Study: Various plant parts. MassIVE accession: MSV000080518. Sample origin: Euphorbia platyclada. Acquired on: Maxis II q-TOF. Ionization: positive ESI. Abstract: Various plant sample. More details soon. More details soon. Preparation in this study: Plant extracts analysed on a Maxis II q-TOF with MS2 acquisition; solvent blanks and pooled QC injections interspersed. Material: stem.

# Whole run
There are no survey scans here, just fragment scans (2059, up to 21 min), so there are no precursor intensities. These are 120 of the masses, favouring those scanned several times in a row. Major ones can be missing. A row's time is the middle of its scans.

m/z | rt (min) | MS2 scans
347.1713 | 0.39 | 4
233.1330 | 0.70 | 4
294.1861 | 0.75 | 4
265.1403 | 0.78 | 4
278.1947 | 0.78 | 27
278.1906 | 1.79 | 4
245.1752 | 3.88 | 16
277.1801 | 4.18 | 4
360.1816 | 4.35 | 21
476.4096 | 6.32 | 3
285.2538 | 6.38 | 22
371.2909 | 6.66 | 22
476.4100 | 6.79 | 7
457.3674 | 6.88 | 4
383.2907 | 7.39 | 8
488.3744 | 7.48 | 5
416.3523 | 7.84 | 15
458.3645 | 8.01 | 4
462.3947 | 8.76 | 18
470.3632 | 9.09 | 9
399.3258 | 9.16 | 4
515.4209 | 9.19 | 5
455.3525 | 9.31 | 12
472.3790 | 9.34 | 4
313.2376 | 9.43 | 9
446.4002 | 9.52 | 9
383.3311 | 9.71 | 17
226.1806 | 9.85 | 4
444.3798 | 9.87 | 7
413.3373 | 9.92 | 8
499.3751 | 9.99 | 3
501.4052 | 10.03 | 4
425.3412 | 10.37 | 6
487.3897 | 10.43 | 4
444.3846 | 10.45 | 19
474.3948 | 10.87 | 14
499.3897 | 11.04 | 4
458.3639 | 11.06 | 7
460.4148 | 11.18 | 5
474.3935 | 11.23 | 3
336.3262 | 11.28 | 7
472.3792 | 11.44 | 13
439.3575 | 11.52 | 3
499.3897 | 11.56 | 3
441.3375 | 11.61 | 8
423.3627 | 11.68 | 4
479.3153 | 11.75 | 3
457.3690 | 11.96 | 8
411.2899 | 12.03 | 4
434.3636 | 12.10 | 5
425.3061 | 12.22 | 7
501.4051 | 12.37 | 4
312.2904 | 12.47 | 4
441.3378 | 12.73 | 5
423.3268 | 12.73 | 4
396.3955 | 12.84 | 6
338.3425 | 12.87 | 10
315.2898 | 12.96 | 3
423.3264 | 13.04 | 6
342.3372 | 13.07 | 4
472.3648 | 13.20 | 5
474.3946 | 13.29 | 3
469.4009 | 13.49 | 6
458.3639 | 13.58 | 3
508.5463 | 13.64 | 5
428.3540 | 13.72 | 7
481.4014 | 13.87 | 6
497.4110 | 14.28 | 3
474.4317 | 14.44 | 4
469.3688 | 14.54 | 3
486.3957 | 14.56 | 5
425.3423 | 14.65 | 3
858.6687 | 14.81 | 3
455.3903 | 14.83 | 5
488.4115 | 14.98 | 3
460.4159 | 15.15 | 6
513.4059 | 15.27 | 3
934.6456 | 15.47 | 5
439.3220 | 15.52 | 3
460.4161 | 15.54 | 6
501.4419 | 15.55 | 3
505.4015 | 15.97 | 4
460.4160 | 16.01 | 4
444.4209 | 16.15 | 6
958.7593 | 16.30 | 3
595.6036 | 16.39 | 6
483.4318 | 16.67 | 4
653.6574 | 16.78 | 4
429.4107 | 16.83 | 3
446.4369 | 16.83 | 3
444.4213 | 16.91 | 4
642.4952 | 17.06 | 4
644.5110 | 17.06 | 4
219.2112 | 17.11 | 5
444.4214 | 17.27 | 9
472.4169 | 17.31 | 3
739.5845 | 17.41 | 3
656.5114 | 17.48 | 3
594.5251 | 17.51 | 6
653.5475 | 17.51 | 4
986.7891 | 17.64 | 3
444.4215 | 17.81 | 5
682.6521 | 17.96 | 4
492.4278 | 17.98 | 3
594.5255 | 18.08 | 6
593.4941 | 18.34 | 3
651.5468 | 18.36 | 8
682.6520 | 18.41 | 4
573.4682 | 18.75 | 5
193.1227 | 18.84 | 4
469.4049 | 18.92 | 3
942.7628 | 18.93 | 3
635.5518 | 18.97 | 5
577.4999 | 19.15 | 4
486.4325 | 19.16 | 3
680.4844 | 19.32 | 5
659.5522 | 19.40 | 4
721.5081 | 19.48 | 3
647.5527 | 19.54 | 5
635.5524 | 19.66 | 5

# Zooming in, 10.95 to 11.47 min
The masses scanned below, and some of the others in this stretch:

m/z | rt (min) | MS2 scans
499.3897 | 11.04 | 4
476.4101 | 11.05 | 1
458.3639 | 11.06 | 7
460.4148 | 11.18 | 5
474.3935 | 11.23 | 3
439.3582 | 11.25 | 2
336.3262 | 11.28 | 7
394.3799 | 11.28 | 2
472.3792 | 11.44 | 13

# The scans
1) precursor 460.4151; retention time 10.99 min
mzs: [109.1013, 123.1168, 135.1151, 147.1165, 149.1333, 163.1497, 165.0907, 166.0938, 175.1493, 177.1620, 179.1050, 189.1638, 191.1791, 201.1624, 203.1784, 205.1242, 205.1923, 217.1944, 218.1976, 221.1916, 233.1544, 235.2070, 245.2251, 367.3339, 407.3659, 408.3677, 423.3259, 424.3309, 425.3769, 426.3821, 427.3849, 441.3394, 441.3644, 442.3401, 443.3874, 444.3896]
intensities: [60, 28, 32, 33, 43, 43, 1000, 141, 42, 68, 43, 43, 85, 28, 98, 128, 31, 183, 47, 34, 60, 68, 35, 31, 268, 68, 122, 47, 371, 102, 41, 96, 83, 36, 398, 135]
Tentative composition C30H54NO2+. Confidence 0.83.
Assigned peaks:
  443.3874 C30H51O2+ (loss of NH3)
  425.3769 C30H49O+ (loss of H2O + NH3)
  407.3659 C30H47+ (loss of 2 H2O + NH3)
  235.2070 C16H27O+
  233.1544 C15H21O2+
  217.1944 C16H25+
  205.1242 C13H17O2+
  179.1050 C11H15O2+
  175.1493 C13H19+
  165.0907 C10H13O2+
  109.1013 C8H13+

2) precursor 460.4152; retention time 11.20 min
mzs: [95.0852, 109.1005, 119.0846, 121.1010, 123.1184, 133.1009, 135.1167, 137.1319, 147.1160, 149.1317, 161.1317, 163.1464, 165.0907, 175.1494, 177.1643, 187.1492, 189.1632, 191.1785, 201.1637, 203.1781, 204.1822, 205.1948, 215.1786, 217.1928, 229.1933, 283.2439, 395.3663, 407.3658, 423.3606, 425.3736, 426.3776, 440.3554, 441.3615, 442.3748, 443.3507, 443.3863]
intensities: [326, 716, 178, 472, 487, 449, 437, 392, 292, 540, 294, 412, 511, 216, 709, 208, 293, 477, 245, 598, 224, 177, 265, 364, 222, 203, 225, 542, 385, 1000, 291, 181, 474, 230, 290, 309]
C30H54NO2+; most likely C30H50O2 as [M+NH4]+. No structure assigned. Confidence 0.93.
Assigned peaks:
  443.3863 C30H51O2+ (loss of NH3)
  425.3736 C30H49O+ (loss of H2O + NH3)
  407.3658 C30H47+ (loss of 2 H2O + NH3)
  395.3663 C29H47+
  229.1933 C17H25+
  217.1928 C16H25+
  215.1786 C16H23+
  205.1948 C15H25+
  201.1637 C15H21+
  187.1492 C14H19+
  175.1494 C13H19+
  165.0907 C10H13O2+
  161.1317 C12H17+
  147.1160 C11H15+
  133.1009 C10H13+
  119.0846 C9H11+
  109.1005 C8H13+
  95.0852 C7H11+

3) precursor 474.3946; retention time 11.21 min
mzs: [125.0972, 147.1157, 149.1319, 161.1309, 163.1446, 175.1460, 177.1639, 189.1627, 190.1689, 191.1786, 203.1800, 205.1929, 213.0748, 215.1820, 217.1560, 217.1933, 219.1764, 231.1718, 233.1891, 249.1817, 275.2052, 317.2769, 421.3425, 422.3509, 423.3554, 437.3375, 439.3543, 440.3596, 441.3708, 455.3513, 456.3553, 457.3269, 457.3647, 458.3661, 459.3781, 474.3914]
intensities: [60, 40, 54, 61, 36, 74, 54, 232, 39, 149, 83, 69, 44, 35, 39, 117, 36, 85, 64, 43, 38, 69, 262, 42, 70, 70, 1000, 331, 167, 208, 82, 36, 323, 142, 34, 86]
Composition C30H52NO3+; not identified further. This scan alone may not settle the call. Confidence 0.98.
Assigned peaks:
  474.3914 precursor
  457.3647 C30H49O3+ (loss of NH3)
  439.3543 C30H47O2+ (loss of H2O + NH3)
  421.3425 C30H45O+ (loss of 2 H2O + NH3)
  249.1817 C16H25O2+
  233.1891 C16H25O+
  231.1718 C16H23O+
  217.1933 C16H25+
  205.1929 C15H25+
  175.1460 C13H19+
  161.1309 C12H17+
  147.1157 C11H15+
  125.0972 C8H13O+

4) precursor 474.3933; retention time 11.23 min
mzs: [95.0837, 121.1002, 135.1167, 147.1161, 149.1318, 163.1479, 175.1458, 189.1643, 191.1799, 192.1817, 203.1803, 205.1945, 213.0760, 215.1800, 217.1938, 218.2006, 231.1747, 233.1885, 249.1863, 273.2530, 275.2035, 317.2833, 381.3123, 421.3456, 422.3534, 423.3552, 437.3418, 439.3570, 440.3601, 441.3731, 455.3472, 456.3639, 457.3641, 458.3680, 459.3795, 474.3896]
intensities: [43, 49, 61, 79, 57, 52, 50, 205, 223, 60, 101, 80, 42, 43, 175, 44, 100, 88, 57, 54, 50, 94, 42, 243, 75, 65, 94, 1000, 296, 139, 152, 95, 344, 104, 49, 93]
C30H52NO3+; most likely C30H48O3 as [M+NH4]+. No structure assigned. Confidence 0.98.
Assigned peaks:
  474.3896 precursor
  457.3641 C30H49O3+ (loss of NH3)
  439.3570 C30H47O2+ (loss of H2O + NH3)
  421.3456 C30H45O+ (loss of 2 H2O + NH3)
  381.3123 C27H41O+
  317.2833 C22H37O+
  249.1863 C16H25O2+
  233.1885 C16H25O+
  231.1747 C16H23O+
  217.1938 C16H25+
  215.1800 C16H23+
  205.1945 C15H25+
  175.1458 C13H19+
  147.1161 C11H15+
  95.0837 C7H11+

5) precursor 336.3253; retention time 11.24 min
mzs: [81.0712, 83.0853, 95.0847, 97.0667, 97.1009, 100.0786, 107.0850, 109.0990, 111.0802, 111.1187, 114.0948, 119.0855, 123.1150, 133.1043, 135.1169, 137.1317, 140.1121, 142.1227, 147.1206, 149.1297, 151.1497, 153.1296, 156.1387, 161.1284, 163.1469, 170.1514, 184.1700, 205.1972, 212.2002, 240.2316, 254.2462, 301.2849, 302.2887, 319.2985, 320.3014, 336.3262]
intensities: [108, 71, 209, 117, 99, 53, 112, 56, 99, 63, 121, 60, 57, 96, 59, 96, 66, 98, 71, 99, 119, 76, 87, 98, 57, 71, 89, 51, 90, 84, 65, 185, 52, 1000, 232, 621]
Tentative composition C22H42NO+. Confidence 0.59.
Assigned peaks:
  336.3262 precursor
  319.2985 C22H39O+ (loss of NH3)
  301.2849 C22H37+ (loss of H2O + NH3)
  254.2462 C16H32NO+ (loss of C6H10)
  240.2316 C15H30NO+ (loss of C7H12)
  212.2002 C13H26NO+
  184.1700 C11H22NO+
  156.1387 C9H18NO+
  151.1497 C11H19+
  142.1227 C8H16NO+
  119.0855 C9H11+
  111.0802 C7H11O+
  107.0850 C8H11+
  97.1009 C7H13+
  95.0847 C7H11+
  83.0853 C6H11+
  81.0712 C6H9+

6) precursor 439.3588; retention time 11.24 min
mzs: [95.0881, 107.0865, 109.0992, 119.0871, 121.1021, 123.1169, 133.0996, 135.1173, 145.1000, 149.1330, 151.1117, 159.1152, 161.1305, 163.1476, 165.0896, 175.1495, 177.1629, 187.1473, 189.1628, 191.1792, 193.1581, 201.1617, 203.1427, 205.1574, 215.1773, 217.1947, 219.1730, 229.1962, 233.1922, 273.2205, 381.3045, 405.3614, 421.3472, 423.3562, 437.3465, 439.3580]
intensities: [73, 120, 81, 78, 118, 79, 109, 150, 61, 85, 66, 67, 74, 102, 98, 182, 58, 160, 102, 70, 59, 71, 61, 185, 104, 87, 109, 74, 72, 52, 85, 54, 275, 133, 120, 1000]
Appears at about the same time as scan 4, and together they fit one molecule, C30H48O3, as [M+NH4]+ there and [M+H-H2O]+ here. The ion is then C30H47O2+.
Assigned peaks:
  439.3580 precursor
  421.3472 C30H45O+ (loss of H2O)
  273.2205 C19H29O+
  233.1922 C16H25O+
  229.1962 C17H25+
  219.1730 C15H23O+
  217.1947 C16H25+
  215.1773 C16H23+
  205.1574 C14H21O+
  203.1427 C14H19O+
  201.1617 C15H21+
  193.1581 C13H21O+
  187.1473 C14H19+
  175.1495 C13H19+
  165.0896 C10H13O2+
  161.1305 C12H17+
  159.1152 C12H15+
  151.1117 C10H15O+
  145.1000 C11H13+
  133.0996 C10H13+
  119.0871 C9H11+
  109.0992 C8H13+
  107.0865 C8H11+

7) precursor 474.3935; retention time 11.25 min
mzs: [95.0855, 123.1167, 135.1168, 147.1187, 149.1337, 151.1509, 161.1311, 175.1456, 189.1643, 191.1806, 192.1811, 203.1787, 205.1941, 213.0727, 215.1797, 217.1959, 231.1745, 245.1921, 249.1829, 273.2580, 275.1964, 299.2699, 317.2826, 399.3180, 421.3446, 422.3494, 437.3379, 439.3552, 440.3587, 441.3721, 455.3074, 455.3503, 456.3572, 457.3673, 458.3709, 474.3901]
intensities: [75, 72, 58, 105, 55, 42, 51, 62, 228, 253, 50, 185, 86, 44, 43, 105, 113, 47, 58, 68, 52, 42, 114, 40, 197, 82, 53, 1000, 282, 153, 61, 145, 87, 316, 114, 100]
C30H52NO3+; most likely C30H48O3 as [M+NH4]+. No structure assigned. Confidence 0.97.
Assigned peaks:
  474.3901 precursor
  457.3673 C30H49O3+ (loss of NH3)
  439.3552 C30H47O2+ (loss of H2O + NH3)
  421.3446 C30H45O+ (loss of 2 H2O + NH3)
  317.2826 C22H37O+
  299.2699 C22H35+
  273.2580 C20H33+
  249.1829 C16H25O2+
  245.1921 C17H25O+
  231.1745 C16H23O+
  217.1959 C16H25+
  215.1797 C16H23+
  205.1941 C15H25+
  161.1311 C12H17+
  95.0855 C7H11+

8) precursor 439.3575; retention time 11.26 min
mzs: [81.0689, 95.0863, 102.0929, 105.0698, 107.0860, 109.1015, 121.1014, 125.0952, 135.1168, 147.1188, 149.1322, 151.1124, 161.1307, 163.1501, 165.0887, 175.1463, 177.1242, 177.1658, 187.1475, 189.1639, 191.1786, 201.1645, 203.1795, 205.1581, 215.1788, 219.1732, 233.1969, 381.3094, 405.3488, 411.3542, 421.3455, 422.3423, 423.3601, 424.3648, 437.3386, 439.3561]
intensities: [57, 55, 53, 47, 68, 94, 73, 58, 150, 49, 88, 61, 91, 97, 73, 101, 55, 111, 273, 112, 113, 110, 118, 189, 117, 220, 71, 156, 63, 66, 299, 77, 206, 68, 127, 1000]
Appears at about the same time as scan 4, and the two masses fit one molecule, C30H48O3, as [M+NH4]+ there and [M+H-H2O]+ here. That would make the ion C30H47O2+.
Assigned peaks:
  439.3561 precursor
  421.3455 C30H45O+ (loss of H2O)
  219.1732 C15H23O+
  215.1788 C16H23+
  205.1581 C14H21O+
  201.1645 C15H21+
  187.1475 C14H19+
  175.1463 C13H19+
  161.1307 C12H17+
  151.1124 C10H15O+
  125.0952 C8H13O+
  109.1015 C8H13+
  107.0860 C8H11+
  105.0698 C8H9+
  95.0863 C7H11+
  81.0689 C6H9+

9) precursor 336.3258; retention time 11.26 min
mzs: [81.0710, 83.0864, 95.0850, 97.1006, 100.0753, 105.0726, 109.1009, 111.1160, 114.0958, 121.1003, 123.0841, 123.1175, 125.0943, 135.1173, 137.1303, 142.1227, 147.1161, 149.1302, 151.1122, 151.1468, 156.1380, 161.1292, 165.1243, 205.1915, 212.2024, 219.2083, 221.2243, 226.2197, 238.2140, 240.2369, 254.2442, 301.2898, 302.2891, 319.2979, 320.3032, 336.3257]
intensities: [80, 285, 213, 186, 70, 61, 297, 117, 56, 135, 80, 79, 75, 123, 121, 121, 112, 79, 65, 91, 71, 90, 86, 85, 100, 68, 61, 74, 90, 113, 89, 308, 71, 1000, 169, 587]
Composition C22H42NO+; not identified further. Confidence 0.95.
Assigned peaks:
  336.3257 precursor
  319.2979 C22H39O+ (loss of NH3)
  301.2898 C22H37+ (loss of H2O + NH3)
  238.2140 C15H28NO+ (loss of C7H14)
  221.2243 C16H29+
  219.2083 C16H27+
  212.2024 C13H26NO+
  156.1380 C9H18NO+
  151.1468 C11H19+
  151.1122 C10H15O+
  147.1161 C11H15+
  142.1227 C8H16NO+
  125.0943 C8H13O+
  111.1160 C8H15+
  109.1009 C8H13+
  100.0753 C5H10NO+
  97.1006 C7H13+
  95.0850 C7H11+
  83.0864 C6H11+
  81.0710 C6H9+

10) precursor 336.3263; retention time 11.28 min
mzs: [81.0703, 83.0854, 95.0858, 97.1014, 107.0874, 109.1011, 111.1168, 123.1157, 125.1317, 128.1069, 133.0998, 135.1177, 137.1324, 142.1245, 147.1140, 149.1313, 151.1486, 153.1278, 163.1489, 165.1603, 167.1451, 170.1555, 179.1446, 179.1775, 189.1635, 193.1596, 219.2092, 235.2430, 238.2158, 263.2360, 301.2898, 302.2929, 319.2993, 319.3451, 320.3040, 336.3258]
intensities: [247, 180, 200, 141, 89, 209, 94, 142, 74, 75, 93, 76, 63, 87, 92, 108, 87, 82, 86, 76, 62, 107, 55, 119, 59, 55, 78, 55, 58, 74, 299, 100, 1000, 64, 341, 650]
Tentative composition C22H42NO+. Confidence 0.89.
Assigned peaks:
  336.3258 precursor
  319.2993 C22H39O+ (loss of NH3)
  301.2898 C22H37+ (loss of H2O + NH3)
  263.2360 C18H31O+ (loss of C4H11N)
  238.2158 C15H28NO+ (loss of C7H14)
  235.2430 C17H31+
  219.2092 C16H27+
  193.1596 C13H21O+
  179.1775 C13H23+
  179.1446 C12H19O+
  170.1555 C10H20NO+
  153.1278 C10H17O+
  151.1486 C11H19+
  133.0998 C10H13+
  128.1069 C7H14NO+
  125.1317 C9H17+
  111.1168 C8H15+
  109.1011 C8H13+
  97.1014 C7H13+
  95.0858 C7H11+
  83.0854 C6H11+
  81.0703 C6H9+

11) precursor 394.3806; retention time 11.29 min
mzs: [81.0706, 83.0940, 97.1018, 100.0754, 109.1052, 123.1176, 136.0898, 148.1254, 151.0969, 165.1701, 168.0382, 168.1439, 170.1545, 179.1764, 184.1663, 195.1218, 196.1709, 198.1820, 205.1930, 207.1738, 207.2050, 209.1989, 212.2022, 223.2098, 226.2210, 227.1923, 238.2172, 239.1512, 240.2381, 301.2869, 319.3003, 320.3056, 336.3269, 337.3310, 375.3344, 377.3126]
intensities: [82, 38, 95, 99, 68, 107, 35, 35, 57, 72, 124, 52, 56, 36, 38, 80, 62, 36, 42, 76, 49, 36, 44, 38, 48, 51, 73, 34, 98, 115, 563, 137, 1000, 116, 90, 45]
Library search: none. Formula candidates: C24H48N3O+ 0.18. By mass alone: 168.0382 C6H6N3O3+, 97.1018 C7H13+, 81.0706 C6H9+.

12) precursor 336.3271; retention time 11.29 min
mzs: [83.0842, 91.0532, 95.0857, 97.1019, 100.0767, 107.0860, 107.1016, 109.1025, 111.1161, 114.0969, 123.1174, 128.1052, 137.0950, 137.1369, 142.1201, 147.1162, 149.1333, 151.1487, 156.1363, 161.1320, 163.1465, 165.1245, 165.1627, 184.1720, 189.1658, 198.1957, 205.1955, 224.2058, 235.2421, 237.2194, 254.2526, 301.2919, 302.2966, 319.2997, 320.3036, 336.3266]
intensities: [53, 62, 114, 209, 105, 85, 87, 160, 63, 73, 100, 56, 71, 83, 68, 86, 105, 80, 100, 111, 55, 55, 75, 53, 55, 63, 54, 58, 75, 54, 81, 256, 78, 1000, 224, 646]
Tentative composition C22H42NO+. Confidence 0.59.
Assigned peaks:
  336.3266 precursor
  319.2997 C22H39O+ (loss of NH3)
  301.2919 C22H37+ (loss of H2O + NH3)
  237.2194 C16H29O+ (loss of C6H13N)
  235.2421 C17H31+
  205.1955 C15H25+
  165.1627 C12H21+
  161.1320 C12H17+
  156.1363 C9H18NO+
  151.1487 C11H19+
  147.1162 C11H15+
  137.0950 C9H13O+
  128.1052 C7H14NO+
  111.1161 C8H15+
  109.1025 C8H13+
  107.0860 C8H11+
  100.0767 C5H10NO+
  97.1019 C7H13+
  95.0857 C7H11+
  91.0532 C7H7+
  83.0842 C6H11+

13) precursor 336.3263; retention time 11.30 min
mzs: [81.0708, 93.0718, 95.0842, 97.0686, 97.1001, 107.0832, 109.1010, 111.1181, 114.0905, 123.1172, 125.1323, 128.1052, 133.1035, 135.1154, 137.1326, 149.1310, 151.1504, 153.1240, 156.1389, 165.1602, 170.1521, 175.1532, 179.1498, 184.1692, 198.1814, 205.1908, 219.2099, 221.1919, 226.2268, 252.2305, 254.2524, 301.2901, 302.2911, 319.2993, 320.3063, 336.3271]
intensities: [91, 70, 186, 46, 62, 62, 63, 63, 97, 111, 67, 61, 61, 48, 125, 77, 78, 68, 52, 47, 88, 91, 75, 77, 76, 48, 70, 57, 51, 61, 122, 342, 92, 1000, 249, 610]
Tentative composition C22H42NO+. Confidence 0.81.
Assigned peaks:
  336.3271 precursor
  319.2993 C22H39O+ (loss of NH3)
  301.2901 C22H37+ (loss of H2O + NH3)
  252.2305 C16H30NO+ (loss of C6H12)
  221.1919 C15H25O+
  219.2099 C16H27+
  184.1692 C11H22NO+
  170.1521 C10H20NO+
  156.1389 C9H18NO+
  128.1052 C7H14NO+
  125.1323 C9H17+
  114.0905 C6H12NO+
  111.1181 C8H15+
  109.1010 C8H13+
  97.1001 C7H13+
  95.0842 C7H11+
  81.0708 C6H9+

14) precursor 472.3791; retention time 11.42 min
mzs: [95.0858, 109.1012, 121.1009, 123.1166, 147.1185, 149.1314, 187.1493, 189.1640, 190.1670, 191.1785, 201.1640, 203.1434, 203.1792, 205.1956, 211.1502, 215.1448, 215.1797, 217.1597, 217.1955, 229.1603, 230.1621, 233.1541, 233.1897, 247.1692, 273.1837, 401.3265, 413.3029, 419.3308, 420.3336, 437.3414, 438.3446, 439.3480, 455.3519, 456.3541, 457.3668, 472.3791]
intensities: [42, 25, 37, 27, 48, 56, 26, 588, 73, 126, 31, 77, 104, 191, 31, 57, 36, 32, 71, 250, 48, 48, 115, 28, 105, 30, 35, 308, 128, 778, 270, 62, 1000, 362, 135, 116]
C30H50NO3+; most likely C30H46O3 as [M+NH4]+. No structure assigned. Confidence 0.93.
Assigned peaks:
  472.3791 precursor
  455.3519 C30H47O3+ (loss of NH3)
  437.3414 C30H45O2+ (loss of H2O + NH3)
  419.3308 C30H43O+ (loss of 2 H2O + NH3)
  273.1837 C18H25O2+
  233.1897 C16H25O+
  233.1541 C15H21O2+
  229.1603 C16H21O+
  217.1955 C16H25+
  215.1448 C15H19O+
  205.1956 C15H25+
  203.1434 C14H19O+
  147.1185 C11H15+
  95.0858 C7H11+

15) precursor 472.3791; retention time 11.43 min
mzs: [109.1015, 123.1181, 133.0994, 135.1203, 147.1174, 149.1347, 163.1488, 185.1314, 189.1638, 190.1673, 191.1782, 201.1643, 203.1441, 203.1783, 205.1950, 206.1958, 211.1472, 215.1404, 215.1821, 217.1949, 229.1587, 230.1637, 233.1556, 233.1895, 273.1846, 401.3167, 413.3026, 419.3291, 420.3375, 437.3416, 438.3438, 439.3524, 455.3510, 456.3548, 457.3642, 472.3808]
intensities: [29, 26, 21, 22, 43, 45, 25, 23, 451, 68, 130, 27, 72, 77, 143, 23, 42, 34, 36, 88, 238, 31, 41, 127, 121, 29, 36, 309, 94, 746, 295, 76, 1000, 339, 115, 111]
Composition C30H50NO3+; not identified further. Confidence 0.97.
Assigned peaks:
  472.3808 precursor
  455.3510 C30H47O3+ (loss of NH3)
  437.3416 C30H45O2+ (loss of H2O + NH3)
  419.3291 C30H43O+ (loss of 2 H2O + NH3)
  273.1846 C18H25O2+
  233.1895 C16H25O+
  233.1556 C15H21O2+
  229.1587 C16H21O+
  217.1949 C16H25+
  211.1472 C16H19+
  205.1950 C15H25+
  203.1441 C14H19O+
  147.1174 C11H15+

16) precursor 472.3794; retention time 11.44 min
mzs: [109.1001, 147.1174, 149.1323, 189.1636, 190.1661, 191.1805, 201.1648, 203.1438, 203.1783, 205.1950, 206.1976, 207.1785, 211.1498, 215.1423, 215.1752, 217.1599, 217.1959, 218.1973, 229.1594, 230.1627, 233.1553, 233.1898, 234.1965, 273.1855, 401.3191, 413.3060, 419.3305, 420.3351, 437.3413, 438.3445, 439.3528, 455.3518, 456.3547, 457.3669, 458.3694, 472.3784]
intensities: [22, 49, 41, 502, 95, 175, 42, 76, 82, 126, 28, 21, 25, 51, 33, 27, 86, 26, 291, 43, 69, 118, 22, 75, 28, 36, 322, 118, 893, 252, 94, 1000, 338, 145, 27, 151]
Composition C30H50NO3+; not identified further. Confidence 0.97.
Assigned peaks:
  472.3784 precursor
  455.3518 C30H47O3+ (loss of NH3)
  437.3413 C30H45O2+ (loss of H2O + NH3)
  419.3305 C30H43O+ (loss of 2 H2O + NH3)
  273.1855 C18H25O2+
  233.1898 C16H25O+
  233.1553 C15H21O2+
  229.1594 C16H21O+
  217.1959 C16H25+
  215.1423 C15H19O+
  205.1950 C15H25+
  203.1438 C14H19O+
  201.1648 C15H21+
  147.1174 C11H15+

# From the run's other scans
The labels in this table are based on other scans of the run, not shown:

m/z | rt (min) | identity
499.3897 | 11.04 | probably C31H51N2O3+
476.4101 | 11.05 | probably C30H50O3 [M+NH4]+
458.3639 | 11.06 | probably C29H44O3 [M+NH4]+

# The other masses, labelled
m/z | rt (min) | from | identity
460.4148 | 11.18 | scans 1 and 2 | probably C30H50O2 [M+NH4]+
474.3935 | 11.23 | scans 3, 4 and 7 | probably C30H48O3 [M+NH4]+
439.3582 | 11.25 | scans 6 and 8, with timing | probably [M+H-H2O]+ of the molecule that gives 474.3935 (C30H48O3)
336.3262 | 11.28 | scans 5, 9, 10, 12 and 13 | tentatively C22H42NO+
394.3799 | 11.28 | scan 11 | unlabelled
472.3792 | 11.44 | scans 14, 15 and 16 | probably C30H46O3 [M+NH4]+

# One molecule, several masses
- At 11.23 min, 2 masses probably come from one molecule, C30H48O3: 474.3935 [M+NH4]+ and 439.3582 [M+H-H2O]+.